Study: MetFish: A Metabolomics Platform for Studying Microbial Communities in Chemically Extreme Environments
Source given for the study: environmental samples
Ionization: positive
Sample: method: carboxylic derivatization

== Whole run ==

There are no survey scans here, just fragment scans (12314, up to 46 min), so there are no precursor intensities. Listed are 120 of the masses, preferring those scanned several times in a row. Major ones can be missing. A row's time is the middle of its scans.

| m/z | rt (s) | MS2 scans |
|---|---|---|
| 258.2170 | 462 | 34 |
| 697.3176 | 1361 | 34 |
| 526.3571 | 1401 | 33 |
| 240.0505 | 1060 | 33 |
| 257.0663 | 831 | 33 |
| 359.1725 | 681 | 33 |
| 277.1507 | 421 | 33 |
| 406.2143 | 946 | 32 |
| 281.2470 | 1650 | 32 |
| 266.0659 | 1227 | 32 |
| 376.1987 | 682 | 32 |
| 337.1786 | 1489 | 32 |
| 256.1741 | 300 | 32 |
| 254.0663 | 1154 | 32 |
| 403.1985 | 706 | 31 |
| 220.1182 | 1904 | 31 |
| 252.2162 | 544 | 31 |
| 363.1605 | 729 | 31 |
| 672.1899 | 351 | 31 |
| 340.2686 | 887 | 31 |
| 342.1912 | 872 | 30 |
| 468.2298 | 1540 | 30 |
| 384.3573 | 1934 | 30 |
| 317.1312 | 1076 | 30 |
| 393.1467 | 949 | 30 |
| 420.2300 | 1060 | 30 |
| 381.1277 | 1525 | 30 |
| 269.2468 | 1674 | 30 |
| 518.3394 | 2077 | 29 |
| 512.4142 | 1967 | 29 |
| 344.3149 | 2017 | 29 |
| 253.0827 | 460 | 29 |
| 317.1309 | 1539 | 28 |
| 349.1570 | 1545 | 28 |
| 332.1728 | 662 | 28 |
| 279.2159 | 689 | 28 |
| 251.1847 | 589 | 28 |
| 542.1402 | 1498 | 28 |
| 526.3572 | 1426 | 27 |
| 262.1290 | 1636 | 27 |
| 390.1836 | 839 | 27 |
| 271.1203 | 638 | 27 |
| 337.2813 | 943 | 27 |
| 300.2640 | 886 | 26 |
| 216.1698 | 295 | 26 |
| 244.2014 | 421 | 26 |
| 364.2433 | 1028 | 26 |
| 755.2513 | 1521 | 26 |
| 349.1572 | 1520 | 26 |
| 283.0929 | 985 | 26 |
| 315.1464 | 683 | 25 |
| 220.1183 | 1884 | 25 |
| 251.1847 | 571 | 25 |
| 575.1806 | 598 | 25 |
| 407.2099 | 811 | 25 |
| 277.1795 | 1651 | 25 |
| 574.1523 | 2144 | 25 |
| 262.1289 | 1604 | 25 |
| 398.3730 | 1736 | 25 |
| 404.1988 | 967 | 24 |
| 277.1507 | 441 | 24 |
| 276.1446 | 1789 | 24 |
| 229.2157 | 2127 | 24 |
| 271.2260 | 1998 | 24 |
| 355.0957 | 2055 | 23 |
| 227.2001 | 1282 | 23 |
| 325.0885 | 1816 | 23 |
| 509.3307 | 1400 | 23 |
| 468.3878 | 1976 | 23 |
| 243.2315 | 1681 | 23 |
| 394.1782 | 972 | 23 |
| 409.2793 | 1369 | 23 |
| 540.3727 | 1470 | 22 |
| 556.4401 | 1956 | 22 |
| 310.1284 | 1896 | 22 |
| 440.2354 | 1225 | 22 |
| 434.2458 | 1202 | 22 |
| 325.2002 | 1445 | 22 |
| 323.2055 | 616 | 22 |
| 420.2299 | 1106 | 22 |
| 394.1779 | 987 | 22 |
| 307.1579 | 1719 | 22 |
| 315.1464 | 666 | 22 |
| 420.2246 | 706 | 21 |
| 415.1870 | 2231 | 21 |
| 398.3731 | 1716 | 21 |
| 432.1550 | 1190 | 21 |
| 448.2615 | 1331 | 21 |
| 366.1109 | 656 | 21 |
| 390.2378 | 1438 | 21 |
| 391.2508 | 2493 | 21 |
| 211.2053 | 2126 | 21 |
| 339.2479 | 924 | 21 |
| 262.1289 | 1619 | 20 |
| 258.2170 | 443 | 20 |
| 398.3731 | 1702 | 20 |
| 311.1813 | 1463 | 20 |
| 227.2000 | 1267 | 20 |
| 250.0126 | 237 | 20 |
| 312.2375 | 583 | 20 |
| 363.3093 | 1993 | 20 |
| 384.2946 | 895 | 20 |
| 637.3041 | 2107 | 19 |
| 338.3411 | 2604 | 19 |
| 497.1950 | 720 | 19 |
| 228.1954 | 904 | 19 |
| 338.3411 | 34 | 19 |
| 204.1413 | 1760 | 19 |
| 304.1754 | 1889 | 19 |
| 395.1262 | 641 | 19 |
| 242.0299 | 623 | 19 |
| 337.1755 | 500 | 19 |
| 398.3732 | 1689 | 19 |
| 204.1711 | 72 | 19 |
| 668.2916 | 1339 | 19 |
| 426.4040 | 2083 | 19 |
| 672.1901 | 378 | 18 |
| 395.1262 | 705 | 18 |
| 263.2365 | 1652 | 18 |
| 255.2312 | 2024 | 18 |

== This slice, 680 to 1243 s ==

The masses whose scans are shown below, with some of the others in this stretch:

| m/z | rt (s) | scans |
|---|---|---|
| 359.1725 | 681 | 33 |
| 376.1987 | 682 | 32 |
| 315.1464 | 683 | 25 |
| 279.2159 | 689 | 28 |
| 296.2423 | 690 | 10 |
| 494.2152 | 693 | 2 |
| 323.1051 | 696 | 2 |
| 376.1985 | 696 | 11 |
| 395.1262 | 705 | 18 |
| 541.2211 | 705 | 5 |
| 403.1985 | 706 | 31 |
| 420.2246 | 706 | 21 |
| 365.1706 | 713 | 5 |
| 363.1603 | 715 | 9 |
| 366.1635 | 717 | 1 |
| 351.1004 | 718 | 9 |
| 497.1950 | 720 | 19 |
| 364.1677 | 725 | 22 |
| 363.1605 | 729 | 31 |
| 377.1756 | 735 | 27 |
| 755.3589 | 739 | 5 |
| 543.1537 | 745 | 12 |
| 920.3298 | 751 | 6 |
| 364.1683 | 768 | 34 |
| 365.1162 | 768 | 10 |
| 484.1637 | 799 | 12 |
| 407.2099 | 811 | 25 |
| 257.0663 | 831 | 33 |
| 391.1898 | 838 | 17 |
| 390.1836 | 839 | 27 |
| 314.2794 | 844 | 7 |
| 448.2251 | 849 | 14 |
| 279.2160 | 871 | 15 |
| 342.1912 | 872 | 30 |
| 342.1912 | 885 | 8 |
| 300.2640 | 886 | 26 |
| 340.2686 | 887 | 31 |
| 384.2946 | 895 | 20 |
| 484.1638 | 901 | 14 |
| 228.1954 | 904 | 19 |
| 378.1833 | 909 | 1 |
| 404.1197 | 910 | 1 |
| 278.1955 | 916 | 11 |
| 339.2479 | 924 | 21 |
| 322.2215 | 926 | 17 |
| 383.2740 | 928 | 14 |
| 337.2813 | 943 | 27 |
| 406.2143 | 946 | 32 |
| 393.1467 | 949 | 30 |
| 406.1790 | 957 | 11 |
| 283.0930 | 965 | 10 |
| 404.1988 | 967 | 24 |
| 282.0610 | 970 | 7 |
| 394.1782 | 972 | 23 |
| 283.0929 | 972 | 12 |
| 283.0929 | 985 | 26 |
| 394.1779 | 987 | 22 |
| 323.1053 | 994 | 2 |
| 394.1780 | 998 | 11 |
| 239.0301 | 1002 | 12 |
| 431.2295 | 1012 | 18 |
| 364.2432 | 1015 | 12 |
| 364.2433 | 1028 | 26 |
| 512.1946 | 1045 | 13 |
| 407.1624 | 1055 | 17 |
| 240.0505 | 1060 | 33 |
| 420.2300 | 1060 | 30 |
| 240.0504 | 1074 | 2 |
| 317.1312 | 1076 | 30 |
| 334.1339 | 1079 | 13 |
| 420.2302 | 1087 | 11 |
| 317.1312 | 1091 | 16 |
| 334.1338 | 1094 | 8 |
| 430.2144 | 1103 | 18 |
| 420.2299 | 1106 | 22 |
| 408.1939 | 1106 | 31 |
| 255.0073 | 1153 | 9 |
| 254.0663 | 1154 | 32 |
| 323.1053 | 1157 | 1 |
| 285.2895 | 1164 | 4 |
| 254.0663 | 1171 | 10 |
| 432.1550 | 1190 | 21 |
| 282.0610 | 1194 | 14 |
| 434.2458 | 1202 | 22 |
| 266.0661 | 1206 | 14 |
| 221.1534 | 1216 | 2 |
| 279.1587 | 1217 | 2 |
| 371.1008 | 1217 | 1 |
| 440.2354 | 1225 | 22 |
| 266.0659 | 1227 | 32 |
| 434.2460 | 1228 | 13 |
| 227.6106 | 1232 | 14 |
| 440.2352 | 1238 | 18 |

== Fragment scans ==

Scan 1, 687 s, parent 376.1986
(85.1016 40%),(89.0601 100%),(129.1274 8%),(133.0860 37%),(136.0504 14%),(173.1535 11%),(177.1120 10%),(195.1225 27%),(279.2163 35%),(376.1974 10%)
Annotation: Tentatively CCCCCCOCCOCCOCCOCCOS(=O)(=O)O or a related isomer (C14H30O8S, [M+NH4]+). Estimated probability 0.52.
Ranked candidates for C14H30O8S [M+NH4]+: CCCCCCOCCOCCOCCOCCOS(=O)(=O)O: 0.44; none of these: 0.56
Fragment ions: 85.1016 = C6H13+; 89.0601 = C4H9O2+; 129.1274 = C8H17O+; 133.0860 = C6H13O3+; 173.1535 = C10H21O2+; 177.1120 = C8H17O4+; 195.1225 = C8H19O5+; 279.2163 = C14H31O5+ loss of H3NO3S; 376.1974 = C14H34NO8S+ (precursor)

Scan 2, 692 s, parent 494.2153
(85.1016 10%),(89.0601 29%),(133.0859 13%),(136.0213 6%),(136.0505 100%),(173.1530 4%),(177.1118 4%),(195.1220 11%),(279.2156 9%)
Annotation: Small ions: 89.0601 C4H9O2+, 85.1016 C6H13+. No formula scored well. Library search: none.

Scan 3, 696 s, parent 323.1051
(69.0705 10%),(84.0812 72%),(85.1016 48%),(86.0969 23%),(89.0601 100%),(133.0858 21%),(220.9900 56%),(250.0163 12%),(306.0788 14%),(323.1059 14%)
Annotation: Tentative composition C15H19N2O4S+. This scan alone may not settle the call. Estimated probability 0.69.
Fragment ions: 69.0705 = C5H9+; 84.0812 = C5H10N+; 85.1016 = C6H13+; 86.0969 = C5H12N+; 250.0163 = C11H8NO4S+ loss of C4H11N; 306.0788 = C15H16NO4S+ loss of NH3; 323.1059 = C15H19N2O4S+ (precursor)

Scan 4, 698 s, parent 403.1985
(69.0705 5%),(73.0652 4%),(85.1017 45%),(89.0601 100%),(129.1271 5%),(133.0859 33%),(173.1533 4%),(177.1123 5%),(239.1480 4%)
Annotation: Tentatively CCCCCCOCCOCCOCCOCCOCCOS(=O)(=O)O or a related isomer (C16H34O9S, [M+H]+). Estimated probability 0.52. Likely class: Organic sulfuric acids and derivatives.
Ranked candidates for C16H34O9S [M+H]+: CCCCCCOCCOCCOCCOCCOCCOS(=O)(=O)O: 0.41; none of these: 0.59
Fragment ions: 69.0705 = C5H9+; 85.1017 = C6H13+; 89.0601 = C4H9O2+; 129.1271 = C8H17O+; 133.0859 = C6H13O3+; 177.1123 = C8H17O4+

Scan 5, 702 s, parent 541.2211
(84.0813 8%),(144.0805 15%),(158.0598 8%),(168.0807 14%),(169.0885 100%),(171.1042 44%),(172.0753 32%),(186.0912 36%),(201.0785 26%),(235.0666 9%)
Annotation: Small ions: 144.0805 C10H10N+, 84.0813 C5H10N+. No formula scored well. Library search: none.

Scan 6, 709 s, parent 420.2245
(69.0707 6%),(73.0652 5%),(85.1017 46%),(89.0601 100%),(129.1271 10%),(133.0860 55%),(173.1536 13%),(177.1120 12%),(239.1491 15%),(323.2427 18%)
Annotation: Appears at about the same time as scan 4, and together they fit one molecule, C16H34O9S, as [M+H]+ there and [M+NH4]+ here. Tentatively CCCCCCOCCOCCOCCOCCOCCOS(=O)(=O)O or a related isomer (C16H34O9S, [M+NH4]+). Estimated probability 0.51. Likely class: Organic sulfuric acids and derivatives.
Ranked candidates for C16H34O9S [M+NH4]+: CCCCCCOCCOCCOCCOCCOCCOS(=O)(=O)O: 0.40; none of these: 0.60
Fragment ions: 69.0707 = C5H9+; 73.0652 = C4H9O+; 85.1017 = C6H13+; 89.0601 = C4H9O2+; 129.1271 = C8H17O+; 133.0860 = C6H13O3+; 173.1536 = C10H21O2+; 177.1120 = C8H17O4+; 239.1491 = C10H23O6+; 323.2427 = C16H35O6+ loss of H3NO3S

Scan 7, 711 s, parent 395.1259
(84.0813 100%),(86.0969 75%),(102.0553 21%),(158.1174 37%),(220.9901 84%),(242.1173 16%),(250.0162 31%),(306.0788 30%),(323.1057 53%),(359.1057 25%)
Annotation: C18H23N2O6S+; most likely C18H22N2O6S as [M+H]+. No structure assigned. Estimated probability 0.88. Likely class: Naphthalenes.
Fragment ions: 84.0813 = C5H10N+; 86.0969 = C5H12N+; 102.0553 = C4H8NO2+; 158.1174 = C8H16NO2+; 242.1173 = C15H16NO2+; 306.0788 = C15H16NO4S+ loss of C3H7NO2; 323.1057 = C15H19N2O4S+ loss of C3H4O2; 359.1057 = C18H19N2O4S+ loss of 2 H2O

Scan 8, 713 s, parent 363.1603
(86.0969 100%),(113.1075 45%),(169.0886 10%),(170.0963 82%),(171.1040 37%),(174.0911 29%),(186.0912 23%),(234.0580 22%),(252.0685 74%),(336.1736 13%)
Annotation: Small ions: 170.0963 C12H12N+, 113.1075 C6H13N2+, 86.0969 C5H12N+. No formula scored well. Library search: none.

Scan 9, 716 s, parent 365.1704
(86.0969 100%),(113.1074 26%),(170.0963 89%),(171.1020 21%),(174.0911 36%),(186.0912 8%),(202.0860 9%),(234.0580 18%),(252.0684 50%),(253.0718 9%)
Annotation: Tentative composition C18H26N3O3S+. What was isolated is the M+1 isotope of that ion. Estimated probability 0.72.

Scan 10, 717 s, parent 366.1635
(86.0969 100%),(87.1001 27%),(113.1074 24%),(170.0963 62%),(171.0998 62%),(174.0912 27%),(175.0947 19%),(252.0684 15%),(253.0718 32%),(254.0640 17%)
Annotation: Small ions: 170.0963 C12H12N+, 113.1074 C6H13N2+, 86.0969 C5H12N+. No formula scored well. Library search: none.

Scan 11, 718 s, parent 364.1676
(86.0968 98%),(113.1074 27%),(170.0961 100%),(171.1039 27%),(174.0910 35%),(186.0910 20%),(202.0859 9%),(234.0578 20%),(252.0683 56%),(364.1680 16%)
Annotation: Tentatively CN(C)c1cccc2c(S(=O)(=O)NCCCCCC(N)=O)cccc12 or a related isomer (C18H25N3O3S, [M+H]+). Estimated probability 0.51. Likely class: Naphthalenes.
Fragment ions: 86.0968 = C5H12N+; 113.1074 = C6H13N2+; 170.0961 = C12H12N+; 171.1039 = C12H13N+•; 174.0910 = C11H12NO+; 186.0910 = C12H12NO+; 202.0859 = C12H12NO2+; 234.0578 = C12H12NO2S+; 252.0683 = C12H14NO3S+; 364.1680 = C18H26N3O3S+ (precursor)

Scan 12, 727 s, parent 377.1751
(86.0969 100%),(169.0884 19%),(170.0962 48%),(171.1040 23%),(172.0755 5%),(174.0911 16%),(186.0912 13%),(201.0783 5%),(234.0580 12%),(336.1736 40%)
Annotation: Tentative composition C17H25N6O2S+. Another ion of the same compound would help confirm this. Estimated probability 0.54.
Fragment ions: 86.0969 = C5H12N+; 169.0884 = C12H11N+•; 170.0962 = C12H12N+; 171.1040 = C12H13N+•; 172.0755 = C11H10NO+; 174.0911 = C11H12NO+; 186.0912 = C12H12NO+; 201.0783 = C10H9N4O+; 234.0580 = C12H12NO2S+; 336.1736 = C15H24N6OS+•

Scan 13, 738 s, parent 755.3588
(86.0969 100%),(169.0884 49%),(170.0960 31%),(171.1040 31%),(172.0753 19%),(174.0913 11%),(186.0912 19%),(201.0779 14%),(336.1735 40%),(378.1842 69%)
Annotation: Tentative composition C38H55N6O6S2+. Estimated probability 0.56.
Fragment ions: 86.0969 = C5H12N+; 169.0884 = C12H11N+•; 170.0960 = C12H12N+; 171.1040 = C12H13N+•; 172.0753 = C11H10NO+; 174.0913 = C11H12NO+; 186.0912 = C12H12NO+

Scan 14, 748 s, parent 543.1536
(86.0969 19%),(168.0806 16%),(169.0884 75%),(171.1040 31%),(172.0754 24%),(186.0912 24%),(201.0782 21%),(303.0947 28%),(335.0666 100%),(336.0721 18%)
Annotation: Small ions: 86.0969 C5H12N+. No formula scored well. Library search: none.

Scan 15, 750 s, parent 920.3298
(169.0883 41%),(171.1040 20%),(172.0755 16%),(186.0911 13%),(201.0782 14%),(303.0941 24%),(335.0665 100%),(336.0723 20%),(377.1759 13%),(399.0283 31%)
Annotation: No formula scored well. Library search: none.

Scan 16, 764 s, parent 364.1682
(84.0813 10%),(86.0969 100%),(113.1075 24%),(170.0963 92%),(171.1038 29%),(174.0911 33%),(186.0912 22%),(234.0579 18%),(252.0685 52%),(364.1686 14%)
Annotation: Tentatively CN(C)c1cccc2c(S(=O)(=O)NCCCCCC(N)=O)cccc12 or a related isomer (C18H25N3O3S, [M+H]+). Estimated probability 0.51. Likely class: Naphthalenes.
Fragment ions: 84.0813 = C5H10N+; 86.0969 = C5H12N+; 113.1075 = C6H13N2+; 170.0963 = C12H12N+; 171.1038 = C12H13N+•; 174.0911 = C11H12NO+; 186.0912 = C12H12NO+; 234.0579 = C12H12NO2S+; 252.0685 = C12H14NO3S+; 364.1686 = C18H26N3O3S+ (precursor)

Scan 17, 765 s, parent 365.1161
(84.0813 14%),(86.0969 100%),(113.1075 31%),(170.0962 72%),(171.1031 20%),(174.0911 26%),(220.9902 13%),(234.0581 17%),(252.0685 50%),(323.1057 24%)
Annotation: Reads as metal adduct ion. Estimated probability 0.50.

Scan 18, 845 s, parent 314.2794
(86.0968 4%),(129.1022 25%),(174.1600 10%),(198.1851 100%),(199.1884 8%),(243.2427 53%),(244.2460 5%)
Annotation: Formula candidates: C17H36N3O2+ 0.78. The first would be C17H35N3O2 as [M+H]+. Under C17H36N3O2+: peaks explained: 243.2427 C14H31N2O+, 198.1851 C12H24NO+, 174.1600 C8H20N3O+, 129.1022 C6H13N2O+. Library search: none.

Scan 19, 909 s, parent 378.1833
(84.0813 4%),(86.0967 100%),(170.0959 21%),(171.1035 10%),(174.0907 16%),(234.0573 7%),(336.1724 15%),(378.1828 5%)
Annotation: C19H28N3O3S+; most likely C19H27N3O3S as [M+H]+. No structure assigned. Estimated probability 0.92. Likely class: Naphthalenes. This scan alone may not settle the call.
Ranked candidates for C19H27N3O3S [M+H]+: CC(=O)NCCCCCNS(=O)(=O)c1cccc2c(N(C)C)cccc12 (in silico): 0.20; none of these: 0.80
Fragment ions: 84.0813 = C5H10N+; 86.0967 = C5H12N+; 170.0959 = C12H12N+; 378.1828 = C19H28N3O3S+ (precursor)

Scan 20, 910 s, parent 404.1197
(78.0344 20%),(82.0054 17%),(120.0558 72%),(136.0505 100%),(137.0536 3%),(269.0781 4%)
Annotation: Small ions: 120.0558 C6H6N3+, 78.0344 C5H4N+. Formula candidates: C18H22N5O2S2+ 0.36. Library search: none.

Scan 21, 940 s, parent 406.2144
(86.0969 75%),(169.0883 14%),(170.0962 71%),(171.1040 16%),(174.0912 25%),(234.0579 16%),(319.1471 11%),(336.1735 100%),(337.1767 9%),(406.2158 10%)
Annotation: Tentatively CCCC(=O)NCCCCCNS(=O)(=O)c1cccc2c(N(C)C)cccc12 or a related isomer (C21H31N3O3S, [M+H]+). Estimated probability 0.52.
Ranked candidates for C21H31N3O3S [M+H]+: CCCC(=O)NCCCCCNS(=O)(=O)c1cccc2c(N(C)C)cccc12: 0.35; none of these: 0.65
Fragment ions: 86.0969 = C5H12N+; 169.0883 = C12H11N+•; 170.0962 = C12H12N+; 171.1040 = C12H13N+•; 174.0912 = C11H12NO+; 234.0579 = C12H12NO2S+; 319.1471 = C17H23N2O2S+ loss of C4H9NO; 336.1735 = C17H26N3O2S+ loss of C4H6O; 406.2158 = C21H32N3O3S+ (precursor)

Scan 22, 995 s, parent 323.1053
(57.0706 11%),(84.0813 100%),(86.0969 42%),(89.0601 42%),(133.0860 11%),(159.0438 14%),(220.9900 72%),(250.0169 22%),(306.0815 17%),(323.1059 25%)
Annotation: Tentative composition C15H19N2O4S+. Estimated probability 0.71.
Fragment ions: 57.0706 = C4H9+; 84.0813 = C5H10N+; 86.0969 = C5H12N+; 159.0438 = C10H7O2+; 250.0169 = C11H8NO4S+ loss of C4H11N; 306.0815 = C15H16NO4S+ loss of NH3; 323.1059 = C15H19N2O4S+ (precursor)

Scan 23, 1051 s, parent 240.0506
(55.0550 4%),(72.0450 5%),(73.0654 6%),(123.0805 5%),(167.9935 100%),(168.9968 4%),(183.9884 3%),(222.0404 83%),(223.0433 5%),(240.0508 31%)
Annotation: C11H14NOS2+; most likely C11H13NOS2 as [M+H]+. No structure assigned. Estimated probability 0.99. Likely class: Benzothiazoles.
Ranked candidates for C11H13NOS2 [M+H]+: 3-(1,3-benzothiazol-2-ylsulfanyl)butan-2-ol, CC(O)C(C)Sc1nc2ccccc2s1: 0.23; 1-(1,3-benzothiazol-2-ylsulfanyl)butan-2-ol, CCC(O)CSc1nc2ccccc2s1: 0.16; 4-(1,3-benzothiazol-2-ylsulfanyl)butan-2-ol, CC(O)CCSc1nc2ccccc2s1: 0.05; none of these: 0.56
Fragment ions: 72.0450 = C3H6NO+; 73.0654 = C4H9O+; 123.0805 = C8H11O+; 167.9935 = C7H6NS2+ loss of C4H8O; 222.0404 = C11H12NS2+ loss of H2O; 240.0508 = C11H14NOS2+ (precursor)

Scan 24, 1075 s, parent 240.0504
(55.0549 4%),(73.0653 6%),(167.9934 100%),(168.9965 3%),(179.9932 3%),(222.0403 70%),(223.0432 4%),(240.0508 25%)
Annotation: C11H14NOS2+; most likely C11H13NOS2 as [M+H]+. No structure assigned. Estimated probability 0.99.
Ranked candidates for C11H13NOS2 [M+H]+: 3-(1,3-benzothiazol-2-ylsulfanyl)butan-2-ol, CC(O)C(C)Sc1nc2ccccc2s1: 0.23; 1-(1,3-benzothiazol-2-ylsulfanyl)butan-2-ol, CCC(O)CSc1nc2ccccc2s1: 0.16; 4-(1,3-benzothiazol-2-ylsulfanyl)butan-2-ol, CC(O)CCSc1nc2ccccc2s1: 0.05; none of these: 0.56
Fragment ions: 55.0549 = C4H7+; 73.0653 = C4H9O+; 167.9934 = C7H6NS2+ loss of C4H8O; 222.0403 = C11H12NS2+ loss of H2O; 240.0508 = C11H14NOS2+ (precursor)

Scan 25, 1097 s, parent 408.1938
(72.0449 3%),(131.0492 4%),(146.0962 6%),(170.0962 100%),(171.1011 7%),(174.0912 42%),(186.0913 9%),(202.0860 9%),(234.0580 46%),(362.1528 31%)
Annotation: C20H30N3O4S+; most likely C20H29N3O4S as [M+H]+. No structure assigned. Estimated probability 0.94.
Ranked candidates for C20H29N3O4S [M+H]+: CCOC(=O)NCCCCCNS(=O)(=O)c1cccc2c(N(C)C)cccc12 (in silico): 0.16; none of these: 0.84
Fragment ions: 146.0962 = C10H12N+; 170.0962 = C12H12N+; 174.0912 = C11H12NO+; 186.0913 = C12H12NO+; 202.0860 = C12H12NO2+; 234.0580 = C12H12NO2S+; 362.1528 = C18H24N3O3S+ loss of C2H6O

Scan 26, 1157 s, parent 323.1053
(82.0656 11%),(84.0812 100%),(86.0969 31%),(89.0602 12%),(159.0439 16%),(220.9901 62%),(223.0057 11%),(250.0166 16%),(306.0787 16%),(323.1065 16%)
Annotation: Tentative composition C15H19N2O4S+. Estimated probability 0.71.
Fragment ions: 82.0656 = C5H8N+; 84.0812 = C5H10N+; 86.0969 = C5H12N+; 159.0439 = C10H7O2+; 223.0057 = C10H7O4S+; 250.0166 = C11H8NO4S+ loss of C4H11N; 323.1065 = C15H19N2O4S+ (precursor)

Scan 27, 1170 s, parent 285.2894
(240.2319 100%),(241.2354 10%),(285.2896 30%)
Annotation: Likely N-[3-(Dimethylamino)propyl]dodecanamide, CCCCCCCCCCCC(=O)NCCCN(C)C or a close isomer (C17H36N2O, [M+H]+). Estimated probability 0.90. Likely class: Fatty Acyls.
Fragment ions: 240.2319 = C15H30NO+ loss of C2H7N; 285.2896 = C17H37N2O+ (precursor)

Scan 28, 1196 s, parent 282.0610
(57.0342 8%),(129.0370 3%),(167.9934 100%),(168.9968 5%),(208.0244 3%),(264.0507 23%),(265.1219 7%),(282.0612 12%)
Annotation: C13H16NO2S2+; most likely C13H15NO2S2 as [M+H]+. No structure assigned. Estimated probability 0.94. Likely class: Benzothiazoles.
Fragment ions: 57.0342 = C3H5O+; 167.9934 = C7H6NS2+; 264.0507 = C13H14NOS2+ loss of H2O; 282.0612 = C13H16NO2S2+ (precursor)

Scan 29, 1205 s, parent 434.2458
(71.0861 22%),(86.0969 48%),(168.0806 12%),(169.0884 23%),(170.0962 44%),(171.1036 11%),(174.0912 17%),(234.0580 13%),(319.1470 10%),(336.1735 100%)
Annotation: C23H36N3O3S+; most likely C23H35N3O3S as [M+H]+. No structure assigned. Estimated probability 0.96. Likely class: Naphthalenes.
Ranked candidates for C23H35N3O3S [M+H]+: CC(C)C(C)C(=O)NCCCCCNS(=O)(=O)c1cccc2c(N(C)C)cccc12 (in silico): 0.10; CCCCCC(=O)NCCCCCNS(=O)(=O)c1cccc2c(N(C)C)cccc12 (in silico): 0.03; none of these: 0.87
Fragment ions: 71.0861 = C5H11+; 86.0969 = C5H12N+; 169.0884 = C12H11N+•; 170.0962 = C12H12N+; 174.0912 = C11H12NO+; 234.0580 = C12H12NO2S+; 319.1470 = C17H23N2O2S+; 336.1735 = C17H26N3O2S+ loss of C6H10O

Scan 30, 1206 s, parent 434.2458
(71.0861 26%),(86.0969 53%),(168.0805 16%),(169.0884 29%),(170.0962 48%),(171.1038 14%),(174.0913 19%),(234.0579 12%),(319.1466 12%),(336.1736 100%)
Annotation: C23H36N3O3S+; most likely C23H35N3O3S as [M+H]+. No structure assigned. Estimated probability 0.96. Likely class: Naphthalenes.
Ranked candidates for C23H35N3O3S [M+H]+: CC(C)C(C)C(=O)NCCCCCNS(=O)(=O)c1cccc2c(N(C)C)cccc12 (in silico): 0.10; CCCCCC(=O)NCCCCCNS(=O)(=O)c1cccc2c(N(C)C)cccc12 (in silico): 0.03; none of these: 0.87
Fragment ions: 71.0861 = C5H11+; 86.0969 = C5H12N+; 169.0884 = C12H11N+•; 170.0962 = C12H12N+; 171.1038 = C12H13N+•; 174.0913 = C11H12NO+; 234.0579 = C12H12NO2S+; 336.1736 = C17H26N3O2S+ loss of C6H10O

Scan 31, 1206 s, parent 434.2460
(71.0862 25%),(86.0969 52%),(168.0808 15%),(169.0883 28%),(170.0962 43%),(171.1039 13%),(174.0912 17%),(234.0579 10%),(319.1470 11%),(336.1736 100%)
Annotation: C23H36N3O3S+; most likely C23H35N3O3S as [M+H]+. No structure assigned. Estimated probability 0.94. Likely class: Naphthalenes.
Ranked candidates for C23H35N3O3S [M+H]+: CC(C)C(C)C(=O)NCCCCCNS(=O)(=O)c1cccc2c(N(C)C)cccc12 (in silico): 0.21; none of these: 0.79
Fragment ions: 71.0862 = C5H11+; 86.0969 = C5H12N+; 169.0883 = C12H11N+•; 170.0962 = C12H12N+; 171.1039 = C12H13N+•; 174.0912 = C11H12NO+; 234.0579 = C12H12NO2S+; 319.1470 = C17H23N2O2S+; 336.1736 = C17H26N3O2S+ loss of C6H10O

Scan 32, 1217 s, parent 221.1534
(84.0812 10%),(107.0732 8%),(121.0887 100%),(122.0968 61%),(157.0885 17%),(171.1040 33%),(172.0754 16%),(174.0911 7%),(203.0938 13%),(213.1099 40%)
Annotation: Tentative composition C14H21O2+. This scan alone may not settle the call. Much of the strong signal is not assigned to this ion.

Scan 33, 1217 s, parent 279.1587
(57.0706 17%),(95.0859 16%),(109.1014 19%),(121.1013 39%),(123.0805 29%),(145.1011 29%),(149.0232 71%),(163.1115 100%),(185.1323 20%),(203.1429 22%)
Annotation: C16H23O4+; most likely C16H22O4 as [M+H]+. No structure assigned. Estimated probability 0.98.
Ranked candidates for C16H22O4 [M+H]+: CC(=O)OCc1c(C)c(C)c(C)c(C)c1COC(C)=O: 0.05; Dibutyl phthalate, CCCCOC(=O)c1ccccc1C(=O)OCCCC: 0.04; Diisobutyl phthalate, CC(C)COC(=O)c1ccccc1C(=O)OCC(C)C: 0.03; none of these: 0.88
Fragment ions: 57.0706 = C4H9+; 95.0859 = C7H11+; 109.1014 = C8H13+; 121.1013 = C9H13+; 123.0805 = C8H11O+; 145.1011 = C11H13+; 149.0232 = C8H5O3+; 163.1115 = C11H15O+; 185.1323 = C14H17+ loss of C2H6O4; 203.1429 = C14H19O+ loss of C2H4O3

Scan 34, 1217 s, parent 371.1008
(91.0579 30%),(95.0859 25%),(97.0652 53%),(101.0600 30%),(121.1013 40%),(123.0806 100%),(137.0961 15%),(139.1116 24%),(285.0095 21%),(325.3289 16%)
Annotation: Small ions: 123.0806 C8H11O+, 121.1013 C9H13+, 101.0600 C5H9O2+, 97.0652 C6H9O+, 95.0859 C7H11+. No formula scored well. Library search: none.

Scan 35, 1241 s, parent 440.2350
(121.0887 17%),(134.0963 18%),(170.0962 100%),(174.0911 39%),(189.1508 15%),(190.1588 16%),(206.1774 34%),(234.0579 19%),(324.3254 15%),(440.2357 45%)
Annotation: C25H34N3O2S+; most likely C25H33N3O2S as [M+H]+. No structure assigned. Estimated probability 0.95. Likely class: Naphthalenes.
Fragment ions: 121.0887 = C8H11N+•; 134.0963 = C9H12N+; 170.0962 = C12H12N+; 174.0911 = C11H12NO+; 189.1508 = C13H19N+•; 190.1588 = C13H20N+; 206.1774 = C13H22N2+•; 234.0579 = C12H12NO2S+; 440.2357 = C25H34N3O2S+ (precursor)

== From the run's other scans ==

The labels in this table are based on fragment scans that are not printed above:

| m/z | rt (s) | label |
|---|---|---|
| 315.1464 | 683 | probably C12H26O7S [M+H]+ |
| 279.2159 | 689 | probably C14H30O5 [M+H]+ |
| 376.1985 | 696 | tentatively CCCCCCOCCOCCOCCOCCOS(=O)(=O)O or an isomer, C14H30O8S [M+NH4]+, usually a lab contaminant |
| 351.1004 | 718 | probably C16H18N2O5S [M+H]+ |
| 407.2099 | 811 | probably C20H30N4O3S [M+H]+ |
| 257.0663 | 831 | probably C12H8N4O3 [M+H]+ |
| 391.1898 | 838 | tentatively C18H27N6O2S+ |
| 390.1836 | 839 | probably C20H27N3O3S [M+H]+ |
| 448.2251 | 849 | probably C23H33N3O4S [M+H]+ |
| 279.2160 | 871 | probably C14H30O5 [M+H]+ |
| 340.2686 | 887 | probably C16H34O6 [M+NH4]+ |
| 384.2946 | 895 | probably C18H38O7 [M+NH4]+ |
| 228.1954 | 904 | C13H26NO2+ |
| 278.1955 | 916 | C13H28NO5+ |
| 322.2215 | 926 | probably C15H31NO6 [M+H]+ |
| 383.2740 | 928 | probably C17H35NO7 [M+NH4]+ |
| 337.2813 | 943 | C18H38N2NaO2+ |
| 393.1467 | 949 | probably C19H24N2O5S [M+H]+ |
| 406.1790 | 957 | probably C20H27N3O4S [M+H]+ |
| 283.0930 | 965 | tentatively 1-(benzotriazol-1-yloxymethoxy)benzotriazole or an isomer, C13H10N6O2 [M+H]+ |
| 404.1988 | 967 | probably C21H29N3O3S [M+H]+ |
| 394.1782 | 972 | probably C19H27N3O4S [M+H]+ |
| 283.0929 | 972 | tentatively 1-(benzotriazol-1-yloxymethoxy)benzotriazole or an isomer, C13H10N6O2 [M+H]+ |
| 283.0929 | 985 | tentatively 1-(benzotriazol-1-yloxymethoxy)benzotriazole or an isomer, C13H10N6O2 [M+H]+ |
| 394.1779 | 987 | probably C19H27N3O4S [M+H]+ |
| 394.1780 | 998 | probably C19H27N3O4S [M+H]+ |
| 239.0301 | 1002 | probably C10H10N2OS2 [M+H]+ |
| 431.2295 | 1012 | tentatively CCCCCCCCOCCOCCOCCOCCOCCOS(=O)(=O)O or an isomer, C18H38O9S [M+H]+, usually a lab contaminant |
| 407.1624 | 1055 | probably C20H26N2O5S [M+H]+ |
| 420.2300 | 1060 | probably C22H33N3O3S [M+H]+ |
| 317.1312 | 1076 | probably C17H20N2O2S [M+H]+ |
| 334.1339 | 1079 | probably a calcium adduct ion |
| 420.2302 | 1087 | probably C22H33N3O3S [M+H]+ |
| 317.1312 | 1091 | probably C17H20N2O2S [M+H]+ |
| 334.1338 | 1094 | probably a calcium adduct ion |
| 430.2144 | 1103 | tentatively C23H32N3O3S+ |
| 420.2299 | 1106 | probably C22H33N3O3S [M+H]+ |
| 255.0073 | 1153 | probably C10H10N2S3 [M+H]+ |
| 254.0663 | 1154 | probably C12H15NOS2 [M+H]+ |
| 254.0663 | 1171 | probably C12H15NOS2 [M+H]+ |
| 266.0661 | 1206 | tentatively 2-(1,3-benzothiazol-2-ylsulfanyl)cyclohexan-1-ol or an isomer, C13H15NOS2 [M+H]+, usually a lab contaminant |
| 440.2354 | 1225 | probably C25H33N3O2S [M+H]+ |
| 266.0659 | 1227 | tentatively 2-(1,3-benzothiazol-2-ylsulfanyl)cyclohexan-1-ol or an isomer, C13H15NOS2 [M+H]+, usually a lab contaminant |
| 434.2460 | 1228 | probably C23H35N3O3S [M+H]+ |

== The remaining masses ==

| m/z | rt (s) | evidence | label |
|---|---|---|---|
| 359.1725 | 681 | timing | probably [M+H]+ of the molecule that gives 376.1987 (tentatively CCCCCCOCCOCCOCCOCCOS(=O)(=O)O or an isomer), usually a lab contaminant |
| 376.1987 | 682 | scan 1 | tentatively CCCCCCOCCOCCOCCOCCOS(=O)(=O)O or an isomer, C14H30O8S [M+NH4]+, usually a lab contaminant |
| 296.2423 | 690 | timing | probably [M+NH4]+ of the molecule that gives 279.2159 (C14H30O5) |
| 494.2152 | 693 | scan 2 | not assigned |
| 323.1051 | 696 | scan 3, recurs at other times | tentatively C15H19N2O4S+ (perhaps background, or a peak's tail) |
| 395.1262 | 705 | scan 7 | probably C18H22N2O6S [M+H]+ |
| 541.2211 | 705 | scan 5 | not assigned |
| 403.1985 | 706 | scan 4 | tentatively CCCCCCOCCOCCOCCOCCOCCOS(=O)(=O)O or an isomer, C16H34O9S [M+H]+, usually a lab contaminant |
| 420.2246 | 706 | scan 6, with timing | probably [M+NH4]+ of the molecule that gives 403.1985 (tentatively CCCCCCOCCOCCOCCOCCOCCOS(=O)(=O)O or an isomer), usually a lab contaminant |
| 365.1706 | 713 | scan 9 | perhaps an isotope peak of C18H26N3O3S+ |
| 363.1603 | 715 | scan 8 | not assigned |
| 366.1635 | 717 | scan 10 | not assigned |
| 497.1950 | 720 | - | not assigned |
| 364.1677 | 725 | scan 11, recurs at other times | tentatively CN(C)c1cccc2c(S(=O)(=O)NCCCCCC(N)=O)cccc12 or an isomer, C18H25N3O3S [M+H]+ (perhaps background, or a peak's tail) |
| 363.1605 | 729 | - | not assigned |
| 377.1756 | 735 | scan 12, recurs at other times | tentatively C17H25N6O2S+ (perhaps background, or a peak's tail) |
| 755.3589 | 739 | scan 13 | tentatively C38H55N6O6S2+ |
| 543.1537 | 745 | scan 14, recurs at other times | not assigned (perhaps background, or a peak's tail) |
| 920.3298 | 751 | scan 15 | not assigned |
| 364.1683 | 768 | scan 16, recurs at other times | tentatively CN(C)c1cccc2c(S(=O)(=O)NCCCCCC(N)=O)cccc12 or an isomer, C18H25N3O3S [M+H]+ (perhaps background, or a peak's tail) |
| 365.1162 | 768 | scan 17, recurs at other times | probably a metal adduct ion (perhaps background, or a peak's tail) |
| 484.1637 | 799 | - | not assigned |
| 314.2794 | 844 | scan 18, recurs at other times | not assigned (perhaps background, or a peak's tail) |
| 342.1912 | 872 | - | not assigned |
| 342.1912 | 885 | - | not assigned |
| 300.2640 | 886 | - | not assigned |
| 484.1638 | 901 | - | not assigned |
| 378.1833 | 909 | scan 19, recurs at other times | probably C19H27N3O3S [M+H]+ (perhaps background, or a peak's tail) |
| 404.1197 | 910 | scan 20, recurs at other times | not assigned (perhaps background, or a peak's tail) |
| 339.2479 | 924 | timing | probably [M+NH4]+ of the molecule that gives 322.2215 (C15H31NO6) |
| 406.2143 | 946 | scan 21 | tentatively CCCC(=O)NCCCCCNS(=O)(=O)c1cccc2c(N(C)C)cccc12 or an isomer, C21H31N3O3S [M+H]+ |
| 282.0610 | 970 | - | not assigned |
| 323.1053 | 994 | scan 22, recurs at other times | tentatively C15H19N2O4S+ (perhaps background, or a peak's tail) |
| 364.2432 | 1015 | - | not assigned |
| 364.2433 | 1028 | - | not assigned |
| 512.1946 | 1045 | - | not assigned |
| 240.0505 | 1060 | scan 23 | probably C11H13NOS2 [M+H]+ |
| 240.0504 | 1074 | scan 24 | probably C11H13NOS2 [M+H]+ |
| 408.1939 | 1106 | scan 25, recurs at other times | probably C20H29N3O4S [M+H]+ (perhaps background, or a peak's tail) |
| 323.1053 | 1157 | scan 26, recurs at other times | tentatively C15H19N2O4S+ (perhaps background, or a peak's tail) |
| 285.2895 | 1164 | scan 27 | likely N-[3-(Dimethylamino)propyl]dodecanamide or an isomer, C17H36N2O [M+H]+, usually a lab contaminant |
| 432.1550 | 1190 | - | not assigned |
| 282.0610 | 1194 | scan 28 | probably C13H15NO2S2 [M+H]+ |
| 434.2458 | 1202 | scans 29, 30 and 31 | probably C23H35N3O3S [M+H]+ |
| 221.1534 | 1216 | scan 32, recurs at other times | tentatively C14H21O2+ (the spectrum may be mixed) (perhaps background, or a peak's tail) |
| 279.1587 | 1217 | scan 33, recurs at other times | probably C16H22O4 [M+H]+ (perhaps background, or a peak's tail) |
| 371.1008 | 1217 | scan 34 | not assigned |
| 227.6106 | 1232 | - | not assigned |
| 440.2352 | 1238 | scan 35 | probably C25H33N3O2S [M+H]+ |

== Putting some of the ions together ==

- At 682 s, 2 masses probably come from one molecule, tentatively CCCCCCOCCOCCOCCOCCOS(=O)(=O)O or an isomer (C14H30O8S), usually a lab contaminant: 376.1987 [M+NH4]+ and 359.1725 [M+H]+.
- At 689 s, 2 masses probably come from one molecule, C14H30O5: 279.2159 [M+H]+ and 296.2423 [M+NH4]+.
- At 706 s, 2 masses probably come from one molecule, tentatively CCCCCCOCCOCCOCCOCCOCCOS(=O)(=O)O or an isomer (C16H34O9S), usually a lab contaminant: 403.1985 [M+H]+ and 420.2246 [M+NH4]+.
- At 926 s, 2 masses probably come from one molecule, C15H31NO6: 322.2215 [M+H]+ and 339.2479 [M+NH4]+.